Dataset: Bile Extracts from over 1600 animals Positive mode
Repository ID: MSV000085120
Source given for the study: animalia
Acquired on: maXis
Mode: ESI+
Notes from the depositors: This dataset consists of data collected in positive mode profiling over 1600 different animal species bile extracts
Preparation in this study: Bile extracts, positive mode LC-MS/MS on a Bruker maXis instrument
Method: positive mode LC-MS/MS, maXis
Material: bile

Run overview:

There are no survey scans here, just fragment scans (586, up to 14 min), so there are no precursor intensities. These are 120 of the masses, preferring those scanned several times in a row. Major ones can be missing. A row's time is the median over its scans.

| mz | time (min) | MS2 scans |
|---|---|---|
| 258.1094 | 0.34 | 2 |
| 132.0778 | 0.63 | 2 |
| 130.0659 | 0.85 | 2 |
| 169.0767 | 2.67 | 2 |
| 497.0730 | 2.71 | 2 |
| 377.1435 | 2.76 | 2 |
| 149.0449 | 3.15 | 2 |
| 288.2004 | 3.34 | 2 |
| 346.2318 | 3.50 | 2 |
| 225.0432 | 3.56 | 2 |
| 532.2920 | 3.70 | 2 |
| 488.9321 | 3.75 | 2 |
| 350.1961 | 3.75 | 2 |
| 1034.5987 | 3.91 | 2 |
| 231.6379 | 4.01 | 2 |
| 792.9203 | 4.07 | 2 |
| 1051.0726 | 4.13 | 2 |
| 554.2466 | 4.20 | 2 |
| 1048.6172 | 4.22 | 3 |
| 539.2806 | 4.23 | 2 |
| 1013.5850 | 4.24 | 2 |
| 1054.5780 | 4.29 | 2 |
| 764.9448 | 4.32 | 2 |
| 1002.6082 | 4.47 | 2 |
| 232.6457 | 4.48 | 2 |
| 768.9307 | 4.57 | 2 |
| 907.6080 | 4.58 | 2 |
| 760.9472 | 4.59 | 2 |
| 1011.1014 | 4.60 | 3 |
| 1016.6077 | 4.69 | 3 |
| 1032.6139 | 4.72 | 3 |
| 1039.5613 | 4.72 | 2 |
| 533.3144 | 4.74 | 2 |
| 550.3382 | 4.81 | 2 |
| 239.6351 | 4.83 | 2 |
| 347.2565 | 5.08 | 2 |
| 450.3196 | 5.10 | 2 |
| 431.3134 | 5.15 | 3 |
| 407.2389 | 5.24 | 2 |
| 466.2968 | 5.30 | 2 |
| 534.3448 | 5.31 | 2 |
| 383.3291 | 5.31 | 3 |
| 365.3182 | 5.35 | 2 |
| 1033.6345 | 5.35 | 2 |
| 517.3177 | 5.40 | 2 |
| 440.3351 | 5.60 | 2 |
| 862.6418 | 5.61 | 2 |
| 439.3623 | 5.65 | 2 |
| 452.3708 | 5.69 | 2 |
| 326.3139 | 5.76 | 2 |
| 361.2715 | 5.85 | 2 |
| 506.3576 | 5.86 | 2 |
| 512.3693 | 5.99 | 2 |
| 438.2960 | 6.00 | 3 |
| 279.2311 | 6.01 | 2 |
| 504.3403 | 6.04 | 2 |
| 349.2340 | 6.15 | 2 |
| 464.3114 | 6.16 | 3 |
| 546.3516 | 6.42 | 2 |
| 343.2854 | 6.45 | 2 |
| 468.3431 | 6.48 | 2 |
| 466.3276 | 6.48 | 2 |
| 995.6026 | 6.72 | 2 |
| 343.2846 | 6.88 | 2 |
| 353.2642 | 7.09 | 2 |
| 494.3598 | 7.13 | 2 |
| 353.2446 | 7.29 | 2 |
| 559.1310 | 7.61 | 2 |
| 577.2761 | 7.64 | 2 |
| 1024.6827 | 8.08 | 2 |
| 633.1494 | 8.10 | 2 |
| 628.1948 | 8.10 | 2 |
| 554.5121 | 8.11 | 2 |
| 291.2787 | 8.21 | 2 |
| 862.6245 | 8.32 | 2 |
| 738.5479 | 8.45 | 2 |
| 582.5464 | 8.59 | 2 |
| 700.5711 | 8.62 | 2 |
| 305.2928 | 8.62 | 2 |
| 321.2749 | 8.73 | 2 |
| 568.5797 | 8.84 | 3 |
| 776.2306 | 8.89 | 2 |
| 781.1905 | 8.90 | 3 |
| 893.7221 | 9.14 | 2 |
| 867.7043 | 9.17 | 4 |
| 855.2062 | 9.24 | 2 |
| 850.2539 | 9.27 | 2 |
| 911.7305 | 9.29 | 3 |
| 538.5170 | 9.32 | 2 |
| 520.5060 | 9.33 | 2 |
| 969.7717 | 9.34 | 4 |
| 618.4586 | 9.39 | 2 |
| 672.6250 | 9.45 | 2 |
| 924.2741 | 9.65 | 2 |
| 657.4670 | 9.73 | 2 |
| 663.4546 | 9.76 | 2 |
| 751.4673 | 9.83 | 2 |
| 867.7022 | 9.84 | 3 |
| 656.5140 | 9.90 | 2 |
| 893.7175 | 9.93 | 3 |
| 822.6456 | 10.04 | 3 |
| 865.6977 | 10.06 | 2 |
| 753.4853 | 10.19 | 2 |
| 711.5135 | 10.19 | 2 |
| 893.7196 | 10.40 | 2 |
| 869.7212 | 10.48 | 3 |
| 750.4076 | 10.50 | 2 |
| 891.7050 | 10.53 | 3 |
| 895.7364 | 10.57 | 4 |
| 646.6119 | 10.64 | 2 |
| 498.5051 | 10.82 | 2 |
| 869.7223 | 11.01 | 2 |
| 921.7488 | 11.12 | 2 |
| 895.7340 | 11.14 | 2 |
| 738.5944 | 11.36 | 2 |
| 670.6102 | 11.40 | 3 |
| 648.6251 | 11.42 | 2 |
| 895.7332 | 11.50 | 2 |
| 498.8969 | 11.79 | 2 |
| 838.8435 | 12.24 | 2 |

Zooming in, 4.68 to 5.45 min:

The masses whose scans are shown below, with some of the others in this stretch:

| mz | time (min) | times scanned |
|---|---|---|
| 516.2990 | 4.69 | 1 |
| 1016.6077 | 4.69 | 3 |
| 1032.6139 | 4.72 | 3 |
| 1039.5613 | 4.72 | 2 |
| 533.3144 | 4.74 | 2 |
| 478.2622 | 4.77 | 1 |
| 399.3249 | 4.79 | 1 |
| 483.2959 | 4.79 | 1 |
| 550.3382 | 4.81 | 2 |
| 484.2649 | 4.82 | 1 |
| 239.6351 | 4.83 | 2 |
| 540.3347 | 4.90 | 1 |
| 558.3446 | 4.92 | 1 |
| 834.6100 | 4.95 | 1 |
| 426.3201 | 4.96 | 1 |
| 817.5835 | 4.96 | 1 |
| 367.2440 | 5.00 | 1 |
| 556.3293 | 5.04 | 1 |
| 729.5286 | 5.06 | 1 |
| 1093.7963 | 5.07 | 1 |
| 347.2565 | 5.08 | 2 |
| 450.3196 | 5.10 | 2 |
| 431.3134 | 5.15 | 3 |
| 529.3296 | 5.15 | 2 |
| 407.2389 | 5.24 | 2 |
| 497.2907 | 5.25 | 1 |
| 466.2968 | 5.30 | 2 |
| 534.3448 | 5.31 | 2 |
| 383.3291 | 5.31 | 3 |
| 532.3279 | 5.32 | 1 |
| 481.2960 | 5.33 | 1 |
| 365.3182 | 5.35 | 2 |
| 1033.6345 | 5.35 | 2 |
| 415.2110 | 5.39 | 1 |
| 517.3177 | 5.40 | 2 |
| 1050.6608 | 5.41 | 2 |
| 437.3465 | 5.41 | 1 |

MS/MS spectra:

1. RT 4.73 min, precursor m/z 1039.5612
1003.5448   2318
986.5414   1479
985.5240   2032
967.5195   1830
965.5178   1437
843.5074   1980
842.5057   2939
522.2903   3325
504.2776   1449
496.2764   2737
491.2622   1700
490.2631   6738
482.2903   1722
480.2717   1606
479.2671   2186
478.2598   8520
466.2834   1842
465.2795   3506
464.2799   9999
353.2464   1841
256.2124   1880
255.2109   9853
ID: Precursor loses 2 H2O to 1003.5448. No formula scored well. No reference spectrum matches.

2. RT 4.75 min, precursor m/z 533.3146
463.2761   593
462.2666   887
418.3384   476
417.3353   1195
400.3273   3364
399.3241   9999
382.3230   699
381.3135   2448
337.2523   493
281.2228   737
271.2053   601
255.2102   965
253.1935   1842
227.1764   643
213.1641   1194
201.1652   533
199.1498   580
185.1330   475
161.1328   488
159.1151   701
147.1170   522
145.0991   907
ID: The ion is C27H49O8S+. A better scan would help confirm this. Much of the strong signal is not assigned to this ion.

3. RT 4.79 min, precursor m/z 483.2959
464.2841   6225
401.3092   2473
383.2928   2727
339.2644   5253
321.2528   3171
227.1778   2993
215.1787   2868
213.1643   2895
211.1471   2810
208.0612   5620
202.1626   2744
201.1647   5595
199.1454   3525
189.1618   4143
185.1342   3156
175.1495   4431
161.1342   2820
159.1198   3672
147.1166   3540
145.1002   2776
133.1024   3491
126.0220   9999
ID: Fragments with one fitting formula: 133.1024 C10H13+. Ranked ion formulas (unconfirmed): C24H43N4O4S+ 0.09; C30H40N2NaO2+ 0.09. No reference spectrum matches.

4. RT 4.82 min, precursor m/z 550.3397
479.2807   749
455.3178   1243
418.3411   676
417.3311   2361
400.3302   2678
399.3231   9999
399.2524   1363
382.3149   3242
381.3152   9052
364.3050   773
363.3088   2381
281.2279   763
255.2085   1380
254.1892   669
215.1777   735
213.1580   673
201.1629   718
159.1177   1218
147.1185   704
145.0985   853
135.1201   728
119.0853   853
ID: The ion is C27H52NO8S+.

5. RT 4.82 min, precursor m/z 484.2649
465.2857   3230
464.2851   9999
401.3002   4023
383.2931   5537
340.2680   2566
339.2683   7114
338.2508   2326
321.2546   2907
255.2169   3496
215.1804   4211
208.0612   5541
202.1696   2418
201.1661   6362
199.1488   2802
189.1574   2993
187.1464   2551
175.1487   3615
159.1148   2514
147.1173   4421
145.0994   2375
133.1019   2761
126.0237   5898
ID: Tentative composition C26H39NNaO6+. This ion alone may not settle the call.

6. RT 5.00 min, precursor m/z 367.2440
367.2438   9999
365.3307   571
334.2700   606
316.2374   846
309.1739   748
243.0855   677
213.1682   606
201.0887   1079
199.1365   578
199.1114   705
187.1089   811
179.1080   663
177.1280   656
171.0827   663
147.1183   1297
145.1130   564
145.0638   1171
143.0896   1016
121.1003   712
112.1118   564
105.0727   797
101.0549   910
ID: Tentative composition C19H36NaO5+. This ion alone may not settle the call.

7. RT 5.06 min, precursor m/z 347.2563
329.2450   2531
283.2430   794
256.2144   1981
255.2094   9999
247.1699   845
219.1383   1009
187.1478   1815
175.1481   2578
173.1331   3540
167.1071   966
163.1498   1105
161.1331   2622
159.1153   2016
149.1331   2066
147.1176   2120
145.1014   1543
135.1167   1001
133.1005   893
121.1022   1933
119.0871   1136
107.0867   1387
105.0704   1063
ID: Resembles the [M+H-2H2O]+ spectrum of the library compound (CC(C(O)CC(=O)O)C1CCC2C3C(O)CC4CC(O)CCC4(C)C3CCC12C, m/z 373.2737); the precursor differs by -C2H2. (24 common, 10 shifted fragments) Ion formula C22H35O3+. The formula is firmer than the structure.
Peak assignments: m/z 329.2450 C22H33O2+; m/z 255.2094 C19H27+; m/z 247.1699 C16H23O2+; m/z 219.1383 C14H19O2+; m/z 187.1478 C14H19+; m/z 175.1481 C13H19+; m/z 173.1331 C13H17+; m/z 167.1071 C10H15O2+; m/z 161.1331 C12H17+; m/z 149.1331 C11H17+; m/z 147.1176 C11H15+; m/z 145.1014 C11H13+; m/z 135.1167 C10H15+; m/z 133.1005 C10H13+; m/z 121.1022 C9H13+; m/z 107.0867 C8H11+; m/z 105.0704 C8H9+

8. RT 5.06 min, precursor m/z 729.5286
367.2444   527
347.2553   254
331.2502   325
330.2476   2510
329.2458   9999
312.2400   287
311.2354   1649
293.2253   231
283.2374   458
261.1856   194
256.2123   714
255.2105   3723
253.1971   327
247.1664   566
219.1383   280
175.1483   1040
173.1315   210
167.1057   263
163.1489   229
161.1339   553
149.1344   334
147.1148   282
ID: Tentative composition C44H73O8+. (p = 0.58).
Peak assignments: m/z 367.2444 C28H31+; m/z 329.2458 C22H33O2+; m/z 311.2354 C22H31O+; m/z 255.2105 C19H27+; m/z 175.1483 C13H19+; m/z 161.1339 C12H17+
Candidates for C22H36O4 [2M+H]+, with the chance of each: Bis-nor-chenodeoxycholic-acid, CC(C(=O)O)C1CCC2C3C(O)CC4CC(O)CCC4(C)C3CCC12C, p=0.15; Dinordeoxycholic acid, CC(C(=O)O)C1CCC2C3CCC4CC(O)CCC4(C)C3CC(O)C12C, p=0.10; CC1CC2C(C(O)CC3CC(O)CCC32C)C2CCC(C(C)C(=O)O)C12, p=0.04; other, p=0.71

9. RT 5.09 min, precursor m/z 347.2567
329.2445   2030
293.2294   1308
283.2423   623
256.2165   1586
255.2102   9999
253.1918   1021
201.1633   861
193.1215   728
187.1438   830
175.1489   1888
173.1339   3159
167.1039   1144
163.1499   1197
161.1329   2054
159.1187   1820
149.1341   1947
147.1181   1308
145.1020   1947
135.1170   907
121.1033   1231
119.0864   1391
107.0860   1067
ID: The ion is C22H35O3+. (p = 1.00). Likely class: Steroids and steroid derivatives.
Peak assignments: m/z 283.2423 C21H31+; m/z 255.2102 C19H27+; m/z 201.1633 C15H21+; m/z 193.1215 C12H17O2+; m/z 175.1489 C13H19+; m/z 173.1339 C13H17+; m/z 161.1329 C12H17+; m/z 147.1181 C11H15+; m/z 145.1020 C11H13+; m/z 135.1170 C10H15+; m/z 119.0864 C9H11+; m/z 107.0860 C8H11+
Candidates, with the chance of each: CC1C(=O)OC2CC3C4CCC5CC(O)CCC5(C)C4CCC3(C)C21 as [M+H]+, p=0.13; Dinordeoxycholic acid, CC(C(=O)O)C1CCC2C3CCC4CC(O)CCC4(C)C3CC(O)C12C as [M+H-H2O]+, p=0.06; Bis-nor-chenodeoxycholic-acid, CC(C(=O)O)C1CCC2C3C(O)CC4CC(O)CCC4(C)C3CCC12C as [M+H-H2O]+, p=0.04; other, p=0.77

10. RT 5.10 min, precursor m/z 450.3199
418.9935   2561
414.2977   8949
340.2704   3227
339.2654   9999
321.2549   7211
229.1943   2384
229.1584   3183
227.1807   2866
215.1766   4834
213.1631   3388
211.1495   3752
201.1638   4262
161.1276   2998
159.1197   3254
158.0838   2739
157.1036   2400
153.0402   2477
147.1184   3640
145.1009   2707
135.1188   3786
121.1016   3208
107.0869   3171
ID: [M+H]+ of C26H43NO5, probably Glycoursodeoxycholic acid, CC(CCC(=O)NCC(=O)O)C1CCC2C3C(O)CC4CC(O)CCC4(C)C3CCC12C.

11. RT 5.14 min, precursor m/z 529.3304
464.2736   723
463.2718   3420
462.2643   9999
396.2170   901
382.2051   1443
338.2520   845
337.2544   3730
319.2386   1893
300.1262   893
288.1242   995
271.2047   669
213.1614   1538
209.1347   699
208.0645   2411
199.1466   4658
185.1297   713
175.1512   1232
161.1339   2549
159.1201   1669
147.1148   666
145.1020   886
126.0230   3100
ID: Fragments with one fitting formula: 145.1020 C11H13+. No formula scored well. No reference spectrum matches.

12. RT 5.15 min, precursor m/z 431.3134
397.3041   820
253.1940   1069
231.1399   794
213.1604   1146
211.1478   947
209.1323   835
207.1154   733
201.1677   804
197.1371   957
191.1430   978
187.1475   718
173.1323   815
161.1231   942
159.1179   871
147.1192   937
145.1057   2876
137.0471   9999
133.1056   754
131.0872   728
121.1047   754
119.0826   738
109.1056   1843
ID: Tentative composition C27H43O4+. Much of the strong signal is not assigned to this ion.

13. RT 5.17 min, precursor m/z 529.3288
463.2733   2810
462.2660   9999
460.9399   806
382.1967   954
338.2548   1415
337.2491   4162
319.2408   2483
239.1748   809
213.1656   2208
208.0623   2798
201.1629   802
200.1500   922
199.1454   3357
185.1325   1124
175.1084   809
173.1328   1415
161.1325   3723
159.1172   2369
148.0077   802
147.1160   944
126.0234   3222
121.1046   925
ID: Fragments with one fitting formula: 173.1328 C13H17+, 161.1325 C12H17+, 159.1172 C12H15+. Ranked ion formulas (unconfirmed): C27H49N2O6S+ 0.37. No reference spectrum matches.

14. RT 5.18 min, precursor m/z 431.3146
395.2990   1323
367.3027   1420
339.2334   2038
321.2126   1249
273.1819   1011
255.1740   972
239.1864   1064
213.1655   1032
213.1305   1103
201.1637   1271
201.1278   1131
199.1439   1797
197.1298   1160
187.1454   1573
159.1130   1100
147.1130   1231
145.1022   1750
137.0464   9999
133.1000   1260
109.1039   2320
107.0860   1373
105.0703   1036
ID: Tentative composition C27H43O4+. Much of the strong signal is not assigned to this ion.

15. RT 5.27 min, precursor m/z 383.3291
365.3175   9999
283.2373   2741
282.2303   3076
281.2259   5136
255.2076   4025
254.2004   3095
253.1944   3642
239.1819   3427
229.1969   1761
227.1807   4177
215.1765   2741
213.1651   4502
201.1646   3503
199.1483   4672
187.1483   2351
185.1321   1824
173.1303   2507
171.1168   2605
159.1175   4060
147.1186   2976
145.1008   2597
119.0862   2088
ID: Ion C27H43O+, likely [M+H-2H2O]+ of C27H46O3; structure open. (p = 0.78). Likely class: Steroids and steroid derivatives.
Peak assignments: m/z 365.3175 C27H41+; m/z 281.2259 C21H29+; m/z 253.1944 C19H25+; m/z 229.1969 C17H25+; m/z 227.1807 C17H23+; m/z 213.1651 C16H21+; m/z 201.1646 C15H21+; m/z 199.1483 C15H19+; m/z 187.1483 C14H19+; m/z 185.1321 C14H17+; m/z 171.1168 C13H15+; m/z 159.1175 C12H15+; m/z 145.1008 C11H13+; m/z 119.0862 C9H11+
Candidates for C27H46O3 [M+H-2H2O]+, with the chance of each: CC(C)=CCCC(C)C1CCC2C3C(O)CC4CC(O)CCC4(C)C3CC(O)C12C, p=0.11; other, p=0.89

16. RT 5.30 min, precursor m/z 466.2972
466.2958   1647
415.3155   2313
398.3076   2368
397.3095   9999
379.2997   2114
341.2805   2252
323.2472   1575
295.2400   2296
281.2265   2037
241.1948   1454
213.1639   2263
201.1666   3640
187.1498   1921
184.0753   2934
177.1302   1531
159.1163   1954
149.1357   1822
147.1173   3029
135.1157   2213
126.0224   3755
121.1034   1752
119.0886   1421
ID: The ion is C26H44NO4S+. A better scan would help confirm this. (p = 0.98).
Peak assignments: m/z 466.2958 C26H44NO4S+ (precursor); m/z 295.2400 C22H31+; m/z 281.2265 C21H29+; m/z 241.1948 C18H25+; m/z 213.1639 C16H21+; m/z 201.1666 C12H25S+; m/z 187.1498 C14H19+; m/z 184.0753 C12H10NO+; m/z 177.1302 C9H21OS+; m/z 159.1163 C12H15+; m/z 147.1173 C11H15+; m/z 135.1157 C10H15+; m/z 126.0224 C2H8NO3S+; m/z 119.0886 C6H15S+

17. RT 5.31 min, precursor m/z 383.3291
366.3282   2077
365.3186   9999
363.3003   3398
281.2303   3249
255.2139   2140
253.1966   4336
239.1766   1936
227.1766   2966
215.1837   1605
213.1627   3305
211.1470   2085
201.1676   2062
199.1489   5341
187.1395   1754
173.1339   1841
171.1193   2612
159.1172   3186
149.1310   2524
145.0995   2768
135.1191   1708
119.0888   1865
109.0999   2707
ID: The ion is C27H43O+. Much of the strong signal is not assigned to this ion.

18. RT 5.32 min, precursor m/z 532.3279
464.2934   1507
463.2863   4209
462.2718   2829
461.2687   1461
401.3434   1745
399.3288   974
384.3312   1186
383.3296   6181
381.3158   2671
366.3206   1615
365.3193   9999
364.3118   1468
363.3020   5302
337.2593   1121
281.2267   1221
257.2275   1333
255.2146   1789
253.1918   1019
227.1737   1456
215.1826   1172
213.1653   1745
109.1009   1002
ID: Ion C27H50NO7S+, likely [M+NH4]+ of C27H46O7S; structure open.

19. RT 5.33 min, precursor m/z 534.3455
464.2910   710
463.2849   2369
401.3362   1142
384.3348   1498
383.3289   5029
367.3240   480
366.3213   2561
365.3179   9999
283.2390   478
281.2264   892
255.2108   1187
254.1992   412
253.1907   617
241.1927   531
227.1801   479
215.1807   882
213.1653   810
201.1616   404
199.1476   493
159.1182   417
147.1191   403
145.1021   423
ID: Tentative composition C27H52NO7S+.

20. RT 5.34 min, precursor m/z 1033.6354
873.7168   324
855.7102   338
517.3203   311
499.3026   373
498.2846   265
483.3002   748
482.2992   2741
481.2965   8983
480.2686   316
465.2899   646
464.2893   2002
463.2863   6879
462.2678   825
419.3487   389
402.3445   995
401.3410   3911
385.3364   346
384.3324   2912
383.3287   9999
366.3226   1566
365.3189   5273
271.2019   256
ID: Tentative composition C54H97O14S2+. (p = 0.57).
Peak assignments: m/z 401.3410 C27H45O2+; m/z 383.3287 C27H43O+; m/z 365.3189 C27H41+

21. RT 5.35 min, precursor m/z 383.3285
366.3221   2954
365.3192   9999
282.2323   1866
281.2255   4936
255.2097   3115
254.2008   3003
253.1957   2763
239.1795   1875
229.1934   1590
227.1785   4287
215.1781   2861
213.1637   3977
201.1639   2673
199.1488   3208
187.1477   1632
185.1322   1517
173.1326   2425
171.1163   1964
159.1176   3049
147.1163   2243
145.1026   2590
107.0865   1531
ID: The ion is C27H43O+. (p = 1.00). Likely class: Steroids and steroid derivatives.
Peak assignments: m/z 365.3192 C27H41+; m/z 281.2255 C21H29+; m/z 255.2097 C19H27+; m/z 253.1957 C19H25+; m/z 239.1795 C18H23+; m/z 229.1934 C17H25+; m/z 227.1785 C17H23+; m/z 215.1781 C16H23+; m/z 213.1637 C16H21+; m/z 201.1639 C15H21+; m/z 199.1488 C15H19+; m/z 187.1477 C14H19+; m/z 185.1322 C14H17+; m/z 173.1326 C13H17+; m/z 171.1163 C13H15+; m/z 159.1176 C12H15+; m/z 147.1163 C11H15+; m/z 145.1026 C11H13+; m/z 107.0865 C8H11+

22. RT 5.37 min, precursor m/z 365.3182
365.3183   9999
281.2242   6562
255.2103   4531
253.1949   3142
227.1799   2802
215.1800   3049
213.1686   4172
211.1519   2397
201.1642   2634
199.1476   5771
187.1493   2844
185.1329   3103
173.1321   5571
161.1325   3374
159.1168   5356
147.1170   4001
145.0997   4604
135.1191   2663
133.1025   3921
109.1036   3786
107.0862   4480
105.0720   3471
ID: Tentative composition C27H41+. (p = 0.79).
Peak assignments: m/z 365.3183 C27H41+ (precursor); m/z 281.2242 C21H29+; m/z 255.2103 C19H27+; m/z 253.1949 C19H25+; m/z 227.1799 C17H23+; m/z 215.1800 C16H23+; m/z 201.1642 C15H21+; m/z 199.1476 C15H19+; m/z 187.1493 C14H19+; m/z 185.1329 C14H17+; m/z 173.1321 C13H17+; m/z 161.1325 C12H17+; m/z 159.1168 C12H15+; m/z 147.1170 C11H15+; m/z 133.1025 C10H13+; m/z 107.0862 C8H11+

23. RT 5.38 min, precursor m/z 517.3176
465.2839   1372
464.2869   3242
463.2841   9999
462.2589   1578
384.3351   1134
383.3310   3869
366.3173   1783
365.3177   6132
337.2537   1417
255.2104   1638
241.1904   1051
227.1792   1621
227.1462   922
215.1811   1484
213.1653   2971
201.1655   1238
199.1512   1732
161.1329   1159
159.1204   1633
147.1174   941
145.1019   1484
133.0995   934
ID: Ion C27H49O7S+, likely [M+H]+ of C27H48O7S; structure open. (p = 0.93). Likely class: Steroids and steroid derivatives.
Peak assignments: m/z 463.2841 C27H43O4S+; m/z 383.3310 C24H47OS+; m/z 255.2104 C19H27+; m/z 227.1792 C17H23+; m/z 227.1462 C13H23OS+; m/z 199.1512 C12H23S+; m/z 161.1329 C12H17+; m/z 159.1204 C9H19S+; m/z 147.1174 C11H15+; m/z 145.1019 C11H13+
Candidates for C27H48O7S [M+H]+, with the chance of each: CC(CCCC(C)C1CCC2C3C(O)CC4CC(O)CCC4(C)C3CC(O)C12C)COS(=O)(=O)O (in silico), p=0.07; CC(C)C(CCC(C)C1CCC2C3C(O)CC4CC(O)CCC4(C)C3CC(O)C12C)OS(=O)(=O)O (in silico), p=0.03; other, p=0.90

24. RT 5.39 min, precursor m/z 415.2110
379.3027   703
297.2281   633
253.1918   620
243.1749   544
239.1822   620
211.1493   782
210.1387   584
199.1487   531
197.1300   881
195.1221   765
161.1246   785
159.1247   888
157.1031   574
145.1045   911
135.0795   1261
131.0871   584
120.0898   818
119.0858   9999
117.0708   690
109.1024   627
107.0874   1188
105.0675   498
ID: The ion is C24H31O6+. (p = 0.95).
Peak assignments: m/z 243.1749 C17H23O+; m/z 211.1493 C16H19+; m/z 199.1487 C15H19+; m/z 195.1221 C8H19O5+; m/z 135.0795 C9H11O+; m/z 119.0858 C9H11+; m/z 117.0708 C9H9+; m/z 109.1024 C8H13+

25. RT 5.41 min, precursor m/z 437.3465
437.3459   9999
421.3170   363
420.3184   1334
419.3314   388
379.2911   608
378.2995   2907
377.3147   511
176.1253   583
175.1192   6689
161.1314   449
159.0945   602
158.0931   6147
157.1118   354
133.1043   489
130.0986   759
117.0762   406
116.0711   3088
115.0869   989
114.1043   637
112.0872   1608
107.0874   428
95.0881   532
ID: Likely the lipid FA 18:2 amide of arginine (C24H44N4O3, [M+H]+). (p = 0.74).
Peak assignments: m/z 437.3459 C24H45N4O3+ (precursor); m/z 421.3170 C23H41N4O3+; m/z 378.2995 C23H40NO3+; m/z 377.3147 C23H41N2O2+; m/z 175.1192 C6H15N4O2+; m/z 161.1314 C12H17+; m/z 158.0931 C6H12N3O2+; m/z 116.0711 C5H10NO2+; m/z 115.0869 C5H11N2O+; m/z 112.0872 C5H10N3+

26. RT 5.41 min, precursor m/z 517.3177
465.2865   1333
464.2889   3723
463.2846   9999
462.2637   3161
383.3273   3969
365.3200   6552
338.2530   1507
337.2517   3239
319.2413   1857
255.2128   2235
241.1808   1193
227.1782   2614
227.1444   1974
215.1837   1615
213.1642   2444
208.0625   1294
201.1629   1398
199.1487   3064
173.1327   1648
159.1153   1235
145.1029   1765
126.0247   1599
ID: Ion C27H49O7S+, likely [M+H]+ of C27H48O7S; structure open. (p = 0.85). Likely class: Steroids and steroid derivatives.
Peak assignments: m/z 463.2846 C27H43O4S+; m/z 337.2517 C24H33O+; m/z 319.2413 C24H31+; m/z 241.1808 C14H25O3+; m/z 227.1782 C17H23+; m/z 227.1444 C16H19O+; m/z 215.1837 C13H27S+; m/z 213.1642 C16H21+; m/z 201.1629 C15H21+; m/z 199.1487 C15H19+; m/z 173.1327 C13H17+
Candidates for C27H48O7S [M+H]+, with the chance of each: CC(CCCC(C)C1CCC2C3C(O)CC4CC(O)CCC4(C)C3CC(O)C12C)COS(=O)(=O)O (in silico), p=0.13; other, p=0.87

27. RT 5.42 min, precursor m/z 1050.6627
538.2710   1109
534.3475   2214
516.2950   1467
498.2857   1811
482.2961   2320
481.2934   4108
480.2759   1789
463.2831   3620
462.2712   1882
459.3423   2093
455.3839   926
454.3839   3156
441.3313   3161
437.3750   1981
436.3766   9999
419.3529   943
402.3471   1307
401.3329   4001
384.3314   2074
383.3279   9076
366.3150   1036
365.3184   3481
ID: Comes out with scan 23, and together they fit one molecule, C27H48O7S, as [M+H]+ there and [2M+NH4]+ here. So this ion is probably C54H100NO14S2+.
Peak assignments: m/z 463.2831 C30H39O4+; m/z 437.3750 C31H49O+; m/z 436.3766 C27H50NO3+; m/z 383.3279 C27H43O+; m/z 366.3150 C26H40N+; m/z 365.3184 C27H41+

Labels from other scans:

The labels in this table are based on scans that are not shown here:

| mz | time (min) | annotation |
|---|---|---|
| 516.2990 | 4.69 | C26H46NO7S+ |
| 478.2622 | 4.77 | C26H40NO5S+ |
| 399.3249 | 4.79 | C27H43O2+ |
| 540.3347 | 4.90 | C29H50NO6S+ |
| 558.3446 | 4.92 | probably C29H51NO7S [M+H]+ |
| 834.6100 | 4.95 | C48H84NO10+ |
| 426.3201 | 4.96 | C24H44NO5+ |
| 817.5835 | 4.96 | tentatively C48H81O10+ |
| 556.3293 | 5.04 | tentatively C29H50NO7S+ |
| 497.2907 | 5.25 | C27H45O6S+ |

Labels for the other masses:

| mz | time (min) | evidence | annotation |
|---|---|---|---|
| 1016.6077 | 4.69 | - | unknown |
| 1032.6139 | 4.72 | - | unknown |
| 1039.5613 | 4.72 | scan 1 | unknown |
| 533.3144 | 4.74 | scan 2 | probably C27H49O8S+ (the spectrum may be mixed) |
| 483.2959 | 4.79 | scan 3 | unknown |
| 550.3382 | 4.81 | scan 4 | probably C27H52NO8S+ |
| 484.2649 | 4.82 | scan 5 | tentatively C26H39NNaO6+ |
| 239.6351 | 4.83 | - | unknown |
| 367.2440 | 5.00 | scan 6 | tentatively C19H36NaO5+ |
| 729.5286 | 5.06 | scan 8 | tentatively C44H73O8+ |
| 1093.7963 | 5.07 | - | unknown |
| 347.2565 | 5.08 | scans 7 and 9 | C22H35O3+ |
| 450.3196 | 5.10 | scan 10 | likely Glycoursodeoxycholic acid, C26H43NO5 [M+H]+ |
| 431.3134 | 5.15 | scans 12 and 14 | tentatively C27H43O4+ (the spectrum may be mixed) |
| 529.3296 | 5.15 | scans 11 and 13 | unknown |
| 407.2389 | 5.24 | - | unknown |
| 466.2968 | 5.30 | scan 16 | probably C26H44NO4S+ |
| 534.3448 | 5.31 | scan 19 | tentatively C27H52NO7S+ |
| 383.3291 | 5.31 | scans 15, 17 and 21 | probably C27H46O3 [M+H-2H2O]+ |
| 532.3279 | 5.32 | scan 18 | probably C27H46O7S [M+NH4]+ |
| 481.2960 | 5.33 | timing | probably [M+H-2H2O]+ of the molecule that gives 517.3177 (C27H48O7S) |
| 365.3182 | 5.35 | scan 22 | tentatively C27H41+ |
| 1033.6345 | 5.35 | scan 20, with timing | probably [2M+H]+ of the molecule that gives 517.3177 (C27H48O7S) |
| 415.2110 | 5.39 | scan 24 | C24H31O6+ |
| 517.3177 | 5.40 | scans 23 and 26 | probably C27H48O7S [M+H]+ |
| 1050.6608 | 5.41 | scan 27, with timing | probably [2M+NH4]+ of the molecule that gives 517.3177 (C27H48O7S) |
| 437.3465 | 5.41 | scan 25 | likely FA 18:2 amide of arginine, C24H44N4O3 [M+H]+ |

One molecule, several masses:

- At 5.40 min, 4 masses probably come from one molecule, C27H48O7S: 517.3177 [M+H]+, 481.2960 [M+H-2H2O]+, 1033.6345 [2M+H]+ and 1050.6608 [2M+NH4]+.